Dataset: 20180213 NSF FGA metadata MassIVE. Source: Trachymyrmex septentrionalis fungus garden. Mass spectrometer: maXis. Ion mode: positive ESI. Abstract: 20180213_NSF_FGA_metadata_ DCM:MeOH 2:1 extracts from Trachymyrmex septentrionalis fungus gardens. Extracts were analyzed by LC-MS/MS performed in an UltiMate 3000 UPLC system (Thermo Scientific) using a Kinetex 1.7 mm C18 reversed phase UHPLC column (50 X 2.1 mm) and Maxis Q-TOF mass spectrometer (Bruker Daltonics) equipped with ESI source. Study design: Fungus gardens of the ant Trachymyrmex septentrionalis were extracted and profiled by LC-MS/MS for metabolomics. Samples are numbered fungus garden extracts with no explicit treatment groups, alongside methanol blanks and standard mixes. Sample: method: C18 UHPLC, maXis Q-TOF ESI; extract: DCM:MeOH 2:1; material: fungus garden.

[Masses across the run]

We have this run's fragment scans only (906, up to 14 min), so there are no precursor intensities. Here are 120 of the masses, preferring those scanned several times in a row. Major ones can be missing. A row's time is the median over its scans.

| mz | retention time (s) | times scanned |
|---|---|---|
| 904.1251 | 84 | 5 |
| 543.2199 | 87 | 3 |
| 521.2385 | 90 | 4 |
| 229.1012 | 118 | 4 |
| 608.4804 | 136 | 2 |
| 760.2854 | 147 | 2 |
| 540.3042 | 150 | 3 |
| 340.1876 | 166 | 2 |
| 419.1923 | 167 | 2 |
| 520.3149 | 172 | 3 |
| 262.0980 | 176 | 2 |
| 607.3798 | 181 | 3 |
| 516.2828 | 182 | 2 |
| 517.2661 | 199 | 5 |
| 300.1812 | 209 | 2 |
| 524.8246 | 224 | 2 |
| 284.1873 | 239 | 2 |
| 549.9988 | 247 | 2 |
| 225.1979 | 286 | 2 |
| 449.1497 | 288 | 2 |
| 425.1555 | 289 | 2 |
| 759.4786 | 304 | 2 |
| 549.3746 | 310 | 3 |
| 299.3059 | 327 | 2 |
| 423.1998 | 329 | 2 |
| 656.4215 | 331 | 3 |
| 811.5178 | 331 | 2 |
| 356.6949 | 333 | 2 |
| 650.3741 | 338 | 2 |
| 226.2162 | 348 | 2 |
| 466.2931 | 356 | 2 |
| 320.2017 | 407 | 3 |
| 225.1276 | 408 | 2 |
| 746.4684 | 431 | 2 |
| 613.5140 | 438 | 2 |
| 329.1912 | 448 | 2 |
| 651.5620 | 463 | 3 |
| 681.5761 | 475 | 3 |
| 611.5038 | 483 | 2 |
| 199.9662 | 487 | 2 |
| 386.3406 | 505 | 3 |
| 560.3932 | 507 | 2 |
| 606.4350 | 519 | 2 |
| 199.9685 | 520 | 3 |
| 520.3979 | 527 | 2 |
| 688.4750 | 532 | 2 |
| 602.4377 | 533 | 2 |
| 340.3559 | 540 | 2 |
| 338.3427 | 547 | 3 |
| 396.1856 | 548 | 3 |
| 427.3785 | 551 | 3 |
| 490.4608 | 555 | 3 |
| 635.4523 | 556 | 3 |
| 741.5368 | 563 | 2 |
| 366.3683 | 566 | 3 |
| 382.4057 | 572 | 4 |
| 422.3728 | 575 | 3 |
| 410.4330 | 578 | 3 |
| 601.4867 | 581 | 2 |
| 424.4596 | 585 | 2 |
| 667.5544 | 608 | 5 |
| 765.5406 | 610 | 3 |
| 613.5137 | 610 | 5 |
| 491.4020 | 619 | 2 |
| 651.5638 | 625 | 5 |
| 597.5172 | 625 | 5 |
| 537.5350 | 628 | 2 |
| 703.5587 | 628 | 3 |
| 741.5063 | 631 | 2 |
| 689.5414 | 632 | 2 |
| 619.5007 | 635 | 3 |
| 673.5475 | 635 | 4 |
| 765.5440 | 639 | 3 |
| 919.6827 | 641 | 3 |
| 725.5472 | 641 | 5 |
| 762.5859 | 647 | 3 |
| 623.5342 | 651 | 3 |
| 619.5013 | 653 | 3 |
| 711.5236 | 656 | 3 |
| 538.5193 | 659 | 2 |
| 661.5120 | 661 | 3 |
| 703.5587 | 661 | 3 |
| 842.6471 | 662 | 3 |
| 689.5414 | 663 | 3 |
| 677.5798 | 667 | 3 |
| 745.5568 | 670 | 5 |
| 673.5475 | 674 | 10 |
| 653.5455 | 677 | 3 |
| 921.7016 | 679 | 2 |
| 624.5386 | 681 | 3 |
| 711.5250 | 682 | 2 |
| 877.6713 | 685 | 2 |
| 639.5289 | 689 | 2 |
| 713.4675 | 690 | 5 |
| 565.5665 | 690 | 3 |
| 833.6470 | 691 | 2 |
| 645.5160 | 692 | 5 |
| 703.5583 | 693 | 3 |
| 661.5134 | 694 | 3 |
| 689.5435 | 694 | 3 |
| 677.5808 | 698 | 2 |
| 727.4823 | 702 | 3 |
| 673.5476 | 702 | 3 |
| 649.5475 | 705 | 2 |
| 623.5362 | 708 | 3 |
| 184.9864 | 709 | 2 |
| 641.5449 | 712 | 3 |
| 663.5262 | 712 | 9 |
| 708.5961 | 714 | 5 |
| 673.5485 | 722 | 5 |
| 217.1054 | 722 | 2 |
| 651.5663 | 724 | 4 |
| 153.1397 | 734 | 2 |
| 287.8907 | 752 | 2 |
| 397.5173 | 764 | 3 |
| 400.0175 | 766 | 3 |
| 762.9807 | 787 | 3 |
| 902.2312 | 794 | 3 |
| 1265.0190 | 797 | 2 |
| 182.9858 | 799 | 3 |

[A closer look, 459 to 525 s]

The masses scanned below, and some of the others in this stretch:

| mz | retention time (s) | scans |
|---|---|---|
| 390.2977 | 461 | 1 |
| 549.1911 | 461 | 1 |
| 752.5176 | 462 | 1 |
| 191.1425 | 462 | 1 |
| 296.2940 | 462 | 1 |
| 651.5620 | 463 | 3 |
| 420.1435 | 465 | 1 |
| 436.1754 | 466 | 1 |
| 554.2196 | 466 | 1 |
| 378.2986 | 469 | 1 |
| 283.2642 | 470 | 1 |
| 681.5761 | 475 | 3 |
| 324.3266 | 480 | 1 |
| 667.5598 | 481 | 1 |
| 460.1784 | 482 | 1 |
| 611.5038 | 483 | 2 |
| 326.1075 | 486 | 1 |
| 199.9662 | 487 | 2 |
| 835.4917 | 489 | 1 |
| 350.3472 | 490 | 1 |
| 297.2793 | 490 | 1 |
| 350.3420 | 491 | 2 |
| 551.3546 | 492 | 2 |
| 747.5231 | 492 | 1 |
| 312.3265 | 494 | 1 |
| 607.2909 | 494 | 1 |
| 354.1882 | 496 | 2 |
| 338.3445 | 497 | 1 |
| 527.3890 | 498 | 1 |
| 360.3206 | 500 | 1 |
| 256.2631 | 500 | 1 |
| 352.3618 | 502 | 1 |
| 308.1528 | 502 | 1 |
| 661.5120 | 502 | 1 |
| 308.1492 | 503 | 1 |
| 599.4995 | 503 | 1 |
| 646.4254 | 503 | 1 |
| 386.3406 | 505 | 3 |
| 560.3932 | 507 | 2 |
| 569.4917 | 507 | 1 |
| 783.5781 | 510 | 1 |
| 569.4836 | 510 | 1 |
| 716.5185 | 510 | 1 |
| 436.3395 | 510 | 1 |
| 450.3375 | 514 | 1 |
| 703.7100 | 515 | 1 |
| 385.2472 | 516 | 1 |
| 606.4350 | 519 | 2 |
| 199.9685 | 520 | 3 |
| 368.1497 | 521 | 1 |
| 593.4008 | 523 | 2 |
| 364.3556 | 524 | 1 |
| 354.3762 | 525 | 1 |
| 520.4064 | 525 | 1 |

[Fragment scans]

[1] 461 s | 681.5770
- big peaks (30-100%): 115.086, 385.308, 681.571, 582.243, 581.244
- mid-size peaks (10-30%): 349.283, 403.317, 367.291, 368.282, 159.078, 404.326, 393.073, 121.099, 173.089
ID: Ion formula probably C40H77N2O6+. Confidence 0.60.
Peak assignments: 115.086 C5H11N2O+ | 349.283 C21H37N2O2+ | 385.308 C21H41N2O4+ | 403.317 C21H43N2O5+ | 681.571 C40H77N2O6+ (precursor)
Chance of each structure for C40H76N2O6 [M+H]+: 0.20 CCCCCCCCCCCCCC(CC(=O)NC(CCCN)C(=O)O)OC(=O)C(O)CCCCCCCCC1CC1CCCCCC | 0.06 CCCCCCCCCCCCCC(CC(=O)NC(CCCN)C(=O)O)OC(=O)CC(O)CCCCCCCC1CC1CCCCCC | 0.74 not listed

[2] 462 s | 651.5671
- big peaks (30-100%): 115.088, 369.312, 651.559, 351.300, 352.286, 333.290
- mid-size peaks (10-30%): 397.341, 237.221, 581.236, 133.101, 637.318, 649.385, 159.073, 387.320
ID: Small ions: 133.101 C10H13+, 115.088 C5H11N2O+. Formula candidates: C39H75N2O5+ 0.22.

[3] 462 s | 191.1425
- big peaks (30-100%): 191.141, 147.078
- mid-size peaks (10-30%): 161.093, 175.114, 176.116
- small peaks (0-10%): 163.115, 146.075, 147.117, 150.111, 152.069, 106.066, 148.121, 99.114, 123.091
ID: Small ions: 147.117 C11H15+, 123.091 C7H11N2+.

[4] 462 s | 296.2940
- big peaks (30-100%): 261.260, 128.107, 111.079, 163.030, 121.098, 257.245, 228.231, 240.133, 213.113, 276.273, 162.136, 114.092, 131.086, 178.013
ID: Mass differences fit C5H8 to 228.231. Small ions: 114.092 C6H12NO+.

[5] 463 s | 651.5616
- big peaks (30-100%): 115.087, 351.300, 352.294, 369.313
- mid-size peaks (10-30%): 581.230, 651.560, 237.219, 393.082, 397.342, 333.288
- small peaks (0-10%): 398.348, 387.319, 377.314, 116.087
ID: Small ions: 115.087 C5H11N2O+.

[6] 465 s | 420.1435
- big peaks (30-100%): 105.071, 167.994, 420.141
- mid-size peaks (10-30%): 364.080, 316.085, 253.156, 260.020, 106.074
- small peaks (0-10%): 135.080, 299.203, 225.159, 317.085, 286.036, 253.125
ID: Mass differences fit C4H8 to 364.080. Formula candidates: C16H26N3O8S+ 0.08.

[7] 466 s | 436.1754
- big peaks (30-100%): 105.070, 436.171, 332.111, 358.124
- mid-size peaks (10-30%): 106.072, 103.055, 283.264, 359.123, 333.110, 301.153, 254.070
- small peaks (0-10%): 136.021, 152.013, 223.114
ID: Small ions: 105.070 C8H9+, 103.055 C8H7+.

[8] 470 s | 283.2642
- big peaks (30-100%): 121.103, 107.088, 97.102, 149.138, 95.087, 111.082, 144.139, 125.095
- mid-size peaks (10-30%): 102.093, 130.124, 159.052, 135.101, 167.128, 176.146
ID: Ion formula C18H35O2+; adduct and structure open. This scan alone may not settle the call. Much of the strong signal is not assigned to this ion.

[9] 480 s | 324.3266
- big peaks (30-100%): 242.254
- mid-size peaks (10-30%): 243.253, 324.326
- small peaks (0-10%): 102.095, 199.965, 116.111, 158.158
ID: Ion formula C21H42NO+; adduct and structure open. This scan alone may not settle the call. Much of the strong signal is not assigned to this ion.

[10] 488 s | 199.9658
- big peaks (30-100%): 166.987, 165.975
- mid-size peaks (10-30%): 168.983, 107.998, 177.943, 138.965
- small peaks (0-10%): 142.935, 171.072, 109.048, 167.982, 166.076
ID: Ion formula probably C7H6NS3+. This spectrum alone may not be enough to confirm it. Much of the strong signal is not assigned to this ion.

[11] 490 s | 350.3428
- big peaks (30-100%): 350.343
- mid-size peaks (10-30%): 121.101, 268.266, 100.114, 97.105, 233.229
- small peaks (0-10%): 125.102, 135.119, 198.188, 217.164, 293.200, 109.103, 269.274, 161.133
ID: Ion formula probably C23H44NO+. This spectrum alone may not be enough to confirm it.

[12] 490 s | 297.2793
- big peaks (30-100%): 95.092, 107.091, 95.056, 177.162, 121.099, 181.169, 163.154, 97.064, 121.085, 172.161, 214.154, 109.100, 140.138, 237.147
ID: Ion formula probably C19H37O2+. Much of the strong signal is not assigned to this ion.

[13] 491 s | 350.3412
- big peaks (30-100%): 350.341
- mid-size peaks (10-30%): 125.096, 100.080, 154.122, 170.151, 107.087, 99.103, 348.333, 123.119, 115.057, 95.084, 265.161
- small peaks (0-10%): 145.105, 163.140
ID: Ion formula probably C23H44NO+.

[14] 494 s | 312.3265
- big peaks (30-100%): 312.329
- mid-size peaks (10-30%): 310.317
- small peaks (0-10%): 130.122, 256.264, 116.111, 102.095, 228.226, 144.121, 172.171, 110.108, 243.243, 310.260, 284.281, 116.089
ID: Mass differences fit C4H8 to 256.264. Small ions: 172.171 C10H22NO+.

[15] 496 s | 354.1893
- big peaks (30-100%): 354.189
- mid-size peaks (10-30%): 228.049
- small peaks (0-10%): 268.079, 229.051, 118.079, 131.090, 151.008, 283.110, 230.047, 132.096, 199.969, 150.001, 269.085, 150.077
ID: Formula candidates: C22H28NOS+ 0.14.

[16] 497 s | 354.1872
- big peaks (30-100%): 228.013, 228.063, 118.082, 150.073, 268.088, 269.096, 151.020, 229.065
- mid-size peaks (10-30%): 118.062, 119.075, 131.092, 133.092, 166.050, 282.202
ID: Not annotated.

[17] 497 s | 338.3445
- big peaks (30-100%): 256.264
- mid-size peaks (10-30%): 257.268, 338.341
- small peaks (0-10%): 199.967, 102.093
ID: Likely formula C22H43NO ([M+H]+, ion C22H44NO+). Confidence 0.99. Class: Fatty Acyls.
Peak assignments: 256.264 C16H34NO+ | 338.341 C22H44NO+ (precursor)
Chance of each structure for C22H43NO [M+H]+: 0.53 N-cyclohexylhexadecanamide, CCCCCCCCCCCCCCCC(=O)NC1CCCCC1 | 0.47 not listed

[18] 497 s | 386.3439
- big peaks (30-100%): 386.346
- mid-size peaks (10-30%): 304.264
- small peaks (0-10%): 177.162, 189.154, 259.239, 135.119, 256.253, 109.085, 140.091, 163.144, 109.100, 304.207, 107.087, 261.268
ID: No confident match or formula.

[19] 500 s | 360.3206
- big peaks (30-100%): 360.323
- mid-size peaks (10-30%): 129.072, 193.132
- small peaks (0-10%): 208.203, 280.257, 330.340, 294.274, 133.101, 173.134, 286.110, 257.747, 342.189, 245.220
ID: Ion formula C22H43NNaO+; adduct and structure open. Another ion of the same compound would help confirm this.

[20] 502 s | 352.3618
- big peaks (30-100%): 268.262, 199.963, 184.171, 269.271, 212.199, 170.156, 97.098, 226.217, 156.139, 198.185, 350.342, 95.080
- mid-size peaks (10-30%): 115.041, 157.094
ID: No confident match or formula.

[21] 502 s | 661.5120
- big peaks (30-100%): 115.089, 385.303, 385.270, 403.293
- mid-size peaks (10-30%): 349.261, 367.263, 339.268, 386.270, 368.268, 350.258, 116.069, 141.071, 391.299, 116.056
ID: Small ions: 141.071 C11H9+, 116.069 C5H10NO2+.

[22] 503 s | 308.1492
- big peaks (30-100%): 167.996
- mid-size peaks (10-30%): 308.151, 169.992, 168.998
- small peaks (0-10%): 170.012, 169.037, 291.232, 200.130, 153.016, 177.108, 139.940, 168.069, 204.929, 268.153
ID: Ion formula probably C17H26NS2+. This scan alone may not settle the call. Much of the strong signal is not assigned to this ion.

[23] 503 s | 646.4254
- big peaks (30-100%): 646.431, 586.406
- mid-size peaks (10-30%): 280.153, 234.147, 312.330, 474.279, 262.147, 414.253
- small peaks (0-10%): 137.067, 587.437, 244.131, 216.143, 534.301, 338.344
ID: Likely formula C35H61NO8 ([M+Na]+, ion C35H61NNaO8+). This scan alone may not settle the call. Confidence 0.71.
Peak assignments: 474.279 C25H41NNaO6+ | 534.301 C27H45NNaO8+ | 586.406 C33H57NNaO6+ | 646.431 C35H61NNaO8+ (precursor)

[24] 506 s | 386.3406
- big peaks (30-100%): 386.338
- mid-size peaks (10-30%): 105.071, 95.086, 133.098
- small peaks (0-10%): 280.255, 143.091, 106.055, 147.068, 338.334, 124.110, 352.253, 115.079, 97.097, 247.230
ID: Ion formula probably C26H44NO+. This scan alone may not settle the call.

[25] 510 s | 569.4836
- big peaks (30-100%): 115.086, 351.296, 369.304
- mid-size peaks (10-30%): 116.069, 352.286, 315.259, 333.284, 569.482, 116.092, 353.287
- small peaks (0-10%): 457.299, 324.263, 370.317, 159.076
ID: Small ions: 116.069 C5H10NO2+, 115.086 C5H11N2O+.

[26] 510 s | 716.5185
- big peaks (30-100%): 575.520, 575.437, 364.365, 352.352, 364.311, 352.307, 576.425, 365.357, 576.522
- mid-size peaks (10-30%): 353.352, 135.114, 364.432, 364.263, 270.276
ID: Ion formula C39H75NO8P+; adduct and structure open. This scan alone may not settle the call. Much of the strong signal is not assigned to this ion.

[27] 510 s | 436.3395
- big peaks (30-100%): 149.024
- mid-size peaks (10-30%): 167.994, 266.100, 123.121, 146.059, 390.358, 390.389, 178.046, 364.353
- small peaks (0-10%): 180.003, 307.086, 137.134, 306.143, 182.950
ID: Ion formula probably C26H46NO4+. This scan alone may not settle the call. Confidence 0.71.
Peak assignments: 149.024 C8H5O3+ | 364.353 C24H46NO+

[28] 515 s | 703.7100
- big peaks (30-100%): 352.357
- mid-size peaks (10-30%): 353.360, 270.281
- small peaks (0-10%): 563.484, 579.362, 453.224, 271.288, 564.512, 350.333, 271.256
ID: The ion at 352.357 would be the monomer if this is a proton-bound dimer. Formula candidates: C46H91N2O2+ 0.09.

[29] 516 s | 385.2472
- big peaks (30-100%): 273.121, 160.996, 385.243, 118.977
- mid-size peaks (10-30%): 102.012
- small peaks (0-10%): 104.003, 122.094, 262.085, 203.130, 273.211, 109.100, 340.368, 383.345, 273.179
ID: Likely formula C19H36N4S2 ([M+H]+, ion C19H37N4S2+). Confidence 0.77.
Peak assignments: 109.100 C8H13+ | 203.130 C11H15N4+ | 273.121 C11H21N4S2+ | 273.211 C13H29N4S+ | 385.243 C19H37N4S2+ (precursor)
Chance of each structure for C19H36N4S2 [M+H]+: 0.23 4,6-bis(octylsulfanyl)-1,3,5-triazin-2-amine, CCCCCCCCSc1nc(N)nc(SCCCCCCCC)n1 | 0.09 6-(dioctylamino)-1H-1,3,5-triazine-2,4-dithione, CCCCCCCCN(CCCCCCCC)c1nc(=S)[nH]c(=S)[nH]1 | 0.07 CCCCC(CC)CSc1nc(N)nc(SCC(CC)CCCC)n1 (in silico) | 0.03 6-[bis(2-ethylhexyl)amino]-1H-1,3,5-triazine-2,4-dithione, CCCCC(CC)CN(CC(CC)CCCC)c1nc(=S)[nH]c(=S)[nH]1 | 0.58 not listed

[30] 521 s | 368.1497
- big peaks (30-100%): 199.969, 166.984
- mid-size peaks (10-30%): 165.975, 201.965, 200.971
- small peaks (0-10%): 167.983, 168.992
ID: Ion formula probably C19H30NS3+. Much of the strong signal is not assigned to this ion.

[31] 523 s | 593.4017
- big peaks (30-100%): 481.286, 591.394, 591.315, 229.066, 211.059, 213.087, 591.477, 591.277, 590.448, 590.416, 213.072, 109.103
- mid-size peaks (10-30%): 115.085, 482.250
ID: Ion formula probably C32H58NaO8+. This scan alone may not settle the call.

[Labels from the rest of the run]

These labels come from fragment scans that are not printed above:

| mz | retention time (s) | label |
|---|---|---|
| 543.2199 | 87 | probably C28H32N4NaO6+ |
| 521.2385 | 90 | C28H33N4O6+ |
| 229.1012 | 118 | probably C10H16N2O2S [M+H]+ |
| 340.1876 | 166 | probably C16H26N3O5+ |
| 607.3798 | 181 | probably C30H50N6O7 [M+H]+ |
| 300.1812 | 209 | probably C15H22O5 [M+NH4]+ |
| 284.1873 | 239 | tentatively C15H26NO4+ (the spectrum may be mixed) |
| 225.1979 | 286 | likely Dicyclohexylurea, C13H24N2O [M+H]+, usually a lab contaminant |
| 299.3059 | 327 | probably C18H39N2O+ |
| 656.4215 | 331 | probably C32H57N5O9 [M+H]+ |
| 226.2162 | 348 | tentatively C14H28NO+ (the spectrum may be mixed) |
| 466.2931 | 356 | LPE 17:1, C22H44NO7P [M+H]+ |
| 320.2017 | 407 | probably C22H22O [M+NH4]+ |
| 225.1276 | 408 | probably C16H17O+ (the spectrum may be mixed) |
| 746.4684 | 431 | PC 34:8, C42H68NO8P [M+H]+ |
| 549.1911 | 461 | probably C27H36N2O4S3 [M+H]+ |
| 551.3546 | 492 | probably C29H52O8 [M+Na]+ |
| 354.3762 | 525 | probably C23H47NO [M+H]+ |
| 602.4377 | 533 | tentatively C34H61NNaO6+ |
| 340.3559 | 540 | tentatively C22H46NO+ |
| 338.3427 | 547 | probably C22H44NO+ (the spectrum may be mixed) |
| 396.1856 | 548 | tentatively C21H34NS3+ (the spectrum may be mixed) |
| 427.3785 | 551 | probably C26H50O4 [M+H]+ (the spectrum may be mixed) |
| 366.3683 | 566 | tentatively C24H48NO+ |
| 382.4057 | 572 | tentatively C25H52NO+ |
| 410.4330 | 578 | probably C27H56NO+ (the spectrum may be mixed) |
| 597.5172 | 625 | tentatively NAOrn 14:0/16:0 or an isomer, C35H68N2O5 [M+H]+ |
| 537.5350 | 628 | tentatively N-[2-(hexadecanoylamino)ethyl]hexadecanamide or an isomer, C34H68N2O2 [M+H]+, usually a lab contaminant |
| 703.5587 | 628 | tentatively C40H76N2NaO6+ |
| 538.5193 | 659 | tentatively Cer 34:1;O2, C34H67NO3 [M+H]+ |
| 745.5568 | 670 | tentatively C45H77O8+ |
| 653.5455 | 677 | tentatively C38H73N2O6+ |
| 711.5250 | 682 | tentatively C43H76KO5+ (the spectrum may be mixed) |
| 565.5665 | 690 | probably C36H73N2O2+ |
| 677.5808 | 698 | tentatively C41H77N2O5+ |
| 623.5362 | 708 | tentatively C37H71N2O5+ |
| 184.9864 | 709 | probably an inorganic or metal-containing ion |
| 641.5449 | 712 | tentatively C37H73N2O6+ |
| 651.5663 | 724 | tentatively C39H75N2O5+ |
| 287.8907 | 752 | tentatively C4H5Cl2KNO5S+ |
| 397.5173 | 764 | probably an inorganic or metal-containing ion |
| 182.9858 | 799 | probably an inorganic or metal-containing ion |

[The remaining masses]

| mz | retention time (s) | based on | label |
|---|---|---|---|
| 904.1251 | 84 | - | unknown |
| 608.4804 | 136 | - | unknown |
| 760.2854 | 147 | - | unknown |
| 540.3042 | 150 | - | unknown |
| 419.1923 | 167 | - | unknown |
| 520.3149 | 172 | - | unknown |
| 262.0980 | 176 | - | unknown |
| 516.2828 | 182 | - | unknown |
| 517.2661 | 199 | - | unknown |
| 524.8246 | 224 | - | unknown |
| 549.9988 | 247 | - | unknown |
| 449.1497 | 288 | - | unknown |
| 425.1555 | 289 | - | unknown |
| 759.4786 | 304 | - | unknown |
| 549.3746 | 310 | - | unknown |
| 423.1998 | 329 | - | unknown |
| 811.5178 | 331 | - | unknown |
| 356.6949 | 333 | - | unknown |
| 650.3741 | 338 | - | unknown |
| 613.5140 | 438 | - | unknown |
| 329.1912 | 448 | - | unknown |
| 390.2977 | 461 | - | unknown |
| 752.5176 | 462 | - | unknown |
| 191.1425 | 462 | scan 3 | unknown |
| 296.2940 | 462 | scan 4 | unknown |
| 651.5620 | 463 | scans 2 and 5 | unknown |
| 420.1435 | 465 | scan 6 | unknown |
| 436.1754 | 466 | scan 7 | unknown |
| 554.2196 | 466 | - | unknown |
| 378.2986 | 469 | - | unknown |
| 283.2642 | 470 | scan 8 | probably C18H35O2+ (the spectrum may be mixed) |
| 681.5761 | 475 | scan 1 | tentatively C40H77N2O6+ |
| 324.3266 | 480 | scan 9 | probably C21H42NO+ (the spectrum may be mixed) |
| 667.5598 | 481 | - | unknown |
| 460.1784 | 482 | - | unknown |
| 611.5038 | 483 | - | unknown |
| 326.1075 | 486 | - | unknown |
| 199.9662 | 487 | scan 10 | tentatively C7H6NS3+ (the spectrum may be mixed) |
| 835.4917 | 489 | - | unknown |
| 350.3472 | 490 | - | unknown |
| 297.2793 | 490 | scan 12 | tentatively C19H37O2+ (the spectrum may be mixed) |
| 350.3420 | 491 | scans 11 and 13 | tentatively C23H44NO+ |
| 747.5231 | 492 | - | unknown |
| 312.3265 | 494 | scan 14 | unknown |
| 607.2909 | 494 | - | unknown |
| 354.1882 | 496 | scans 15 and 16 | unknown |
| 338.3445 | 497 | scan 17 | probably C22H43NO [M+H]+ |
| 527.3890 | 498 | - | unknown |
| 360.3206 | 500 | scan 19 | probably C22H43NNaO+ |
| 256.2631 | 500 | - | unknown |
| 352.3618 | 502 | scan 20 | unknown |
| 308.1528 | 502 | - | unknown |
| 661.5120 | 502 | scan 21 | unknown |
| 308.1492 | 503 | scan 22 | tentatively C17H26NS2+ (the spectrum may be mixed) |
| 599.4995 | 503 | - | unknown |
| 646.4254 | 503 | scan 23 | probably C35H61NO8 [M+Na]+ |
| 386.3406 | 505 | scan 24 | tentatively C26H44NO+ |
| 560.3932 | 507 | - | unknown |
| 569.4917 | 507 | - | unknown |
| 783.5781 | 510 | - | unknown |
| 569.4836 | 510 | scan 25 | unknown |
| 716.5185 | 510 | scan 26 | probably C39H75NO8P+ (the spectrum may be mixed) |
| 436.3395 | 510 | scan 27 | tentatively C26H46NO4+ |
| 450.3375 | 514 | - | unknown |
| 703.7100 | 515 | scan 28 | unknown |
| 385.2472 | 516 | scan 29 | probably C19H36N4S2 [M+H]+ |
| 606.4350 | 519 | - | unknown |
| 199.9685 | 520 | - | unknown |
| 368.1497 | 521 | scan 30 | tentatively C19H30NS3+ (the spectrum may be mixed) |
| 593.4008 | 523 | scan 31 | tentatively C32H58NaO8+ |
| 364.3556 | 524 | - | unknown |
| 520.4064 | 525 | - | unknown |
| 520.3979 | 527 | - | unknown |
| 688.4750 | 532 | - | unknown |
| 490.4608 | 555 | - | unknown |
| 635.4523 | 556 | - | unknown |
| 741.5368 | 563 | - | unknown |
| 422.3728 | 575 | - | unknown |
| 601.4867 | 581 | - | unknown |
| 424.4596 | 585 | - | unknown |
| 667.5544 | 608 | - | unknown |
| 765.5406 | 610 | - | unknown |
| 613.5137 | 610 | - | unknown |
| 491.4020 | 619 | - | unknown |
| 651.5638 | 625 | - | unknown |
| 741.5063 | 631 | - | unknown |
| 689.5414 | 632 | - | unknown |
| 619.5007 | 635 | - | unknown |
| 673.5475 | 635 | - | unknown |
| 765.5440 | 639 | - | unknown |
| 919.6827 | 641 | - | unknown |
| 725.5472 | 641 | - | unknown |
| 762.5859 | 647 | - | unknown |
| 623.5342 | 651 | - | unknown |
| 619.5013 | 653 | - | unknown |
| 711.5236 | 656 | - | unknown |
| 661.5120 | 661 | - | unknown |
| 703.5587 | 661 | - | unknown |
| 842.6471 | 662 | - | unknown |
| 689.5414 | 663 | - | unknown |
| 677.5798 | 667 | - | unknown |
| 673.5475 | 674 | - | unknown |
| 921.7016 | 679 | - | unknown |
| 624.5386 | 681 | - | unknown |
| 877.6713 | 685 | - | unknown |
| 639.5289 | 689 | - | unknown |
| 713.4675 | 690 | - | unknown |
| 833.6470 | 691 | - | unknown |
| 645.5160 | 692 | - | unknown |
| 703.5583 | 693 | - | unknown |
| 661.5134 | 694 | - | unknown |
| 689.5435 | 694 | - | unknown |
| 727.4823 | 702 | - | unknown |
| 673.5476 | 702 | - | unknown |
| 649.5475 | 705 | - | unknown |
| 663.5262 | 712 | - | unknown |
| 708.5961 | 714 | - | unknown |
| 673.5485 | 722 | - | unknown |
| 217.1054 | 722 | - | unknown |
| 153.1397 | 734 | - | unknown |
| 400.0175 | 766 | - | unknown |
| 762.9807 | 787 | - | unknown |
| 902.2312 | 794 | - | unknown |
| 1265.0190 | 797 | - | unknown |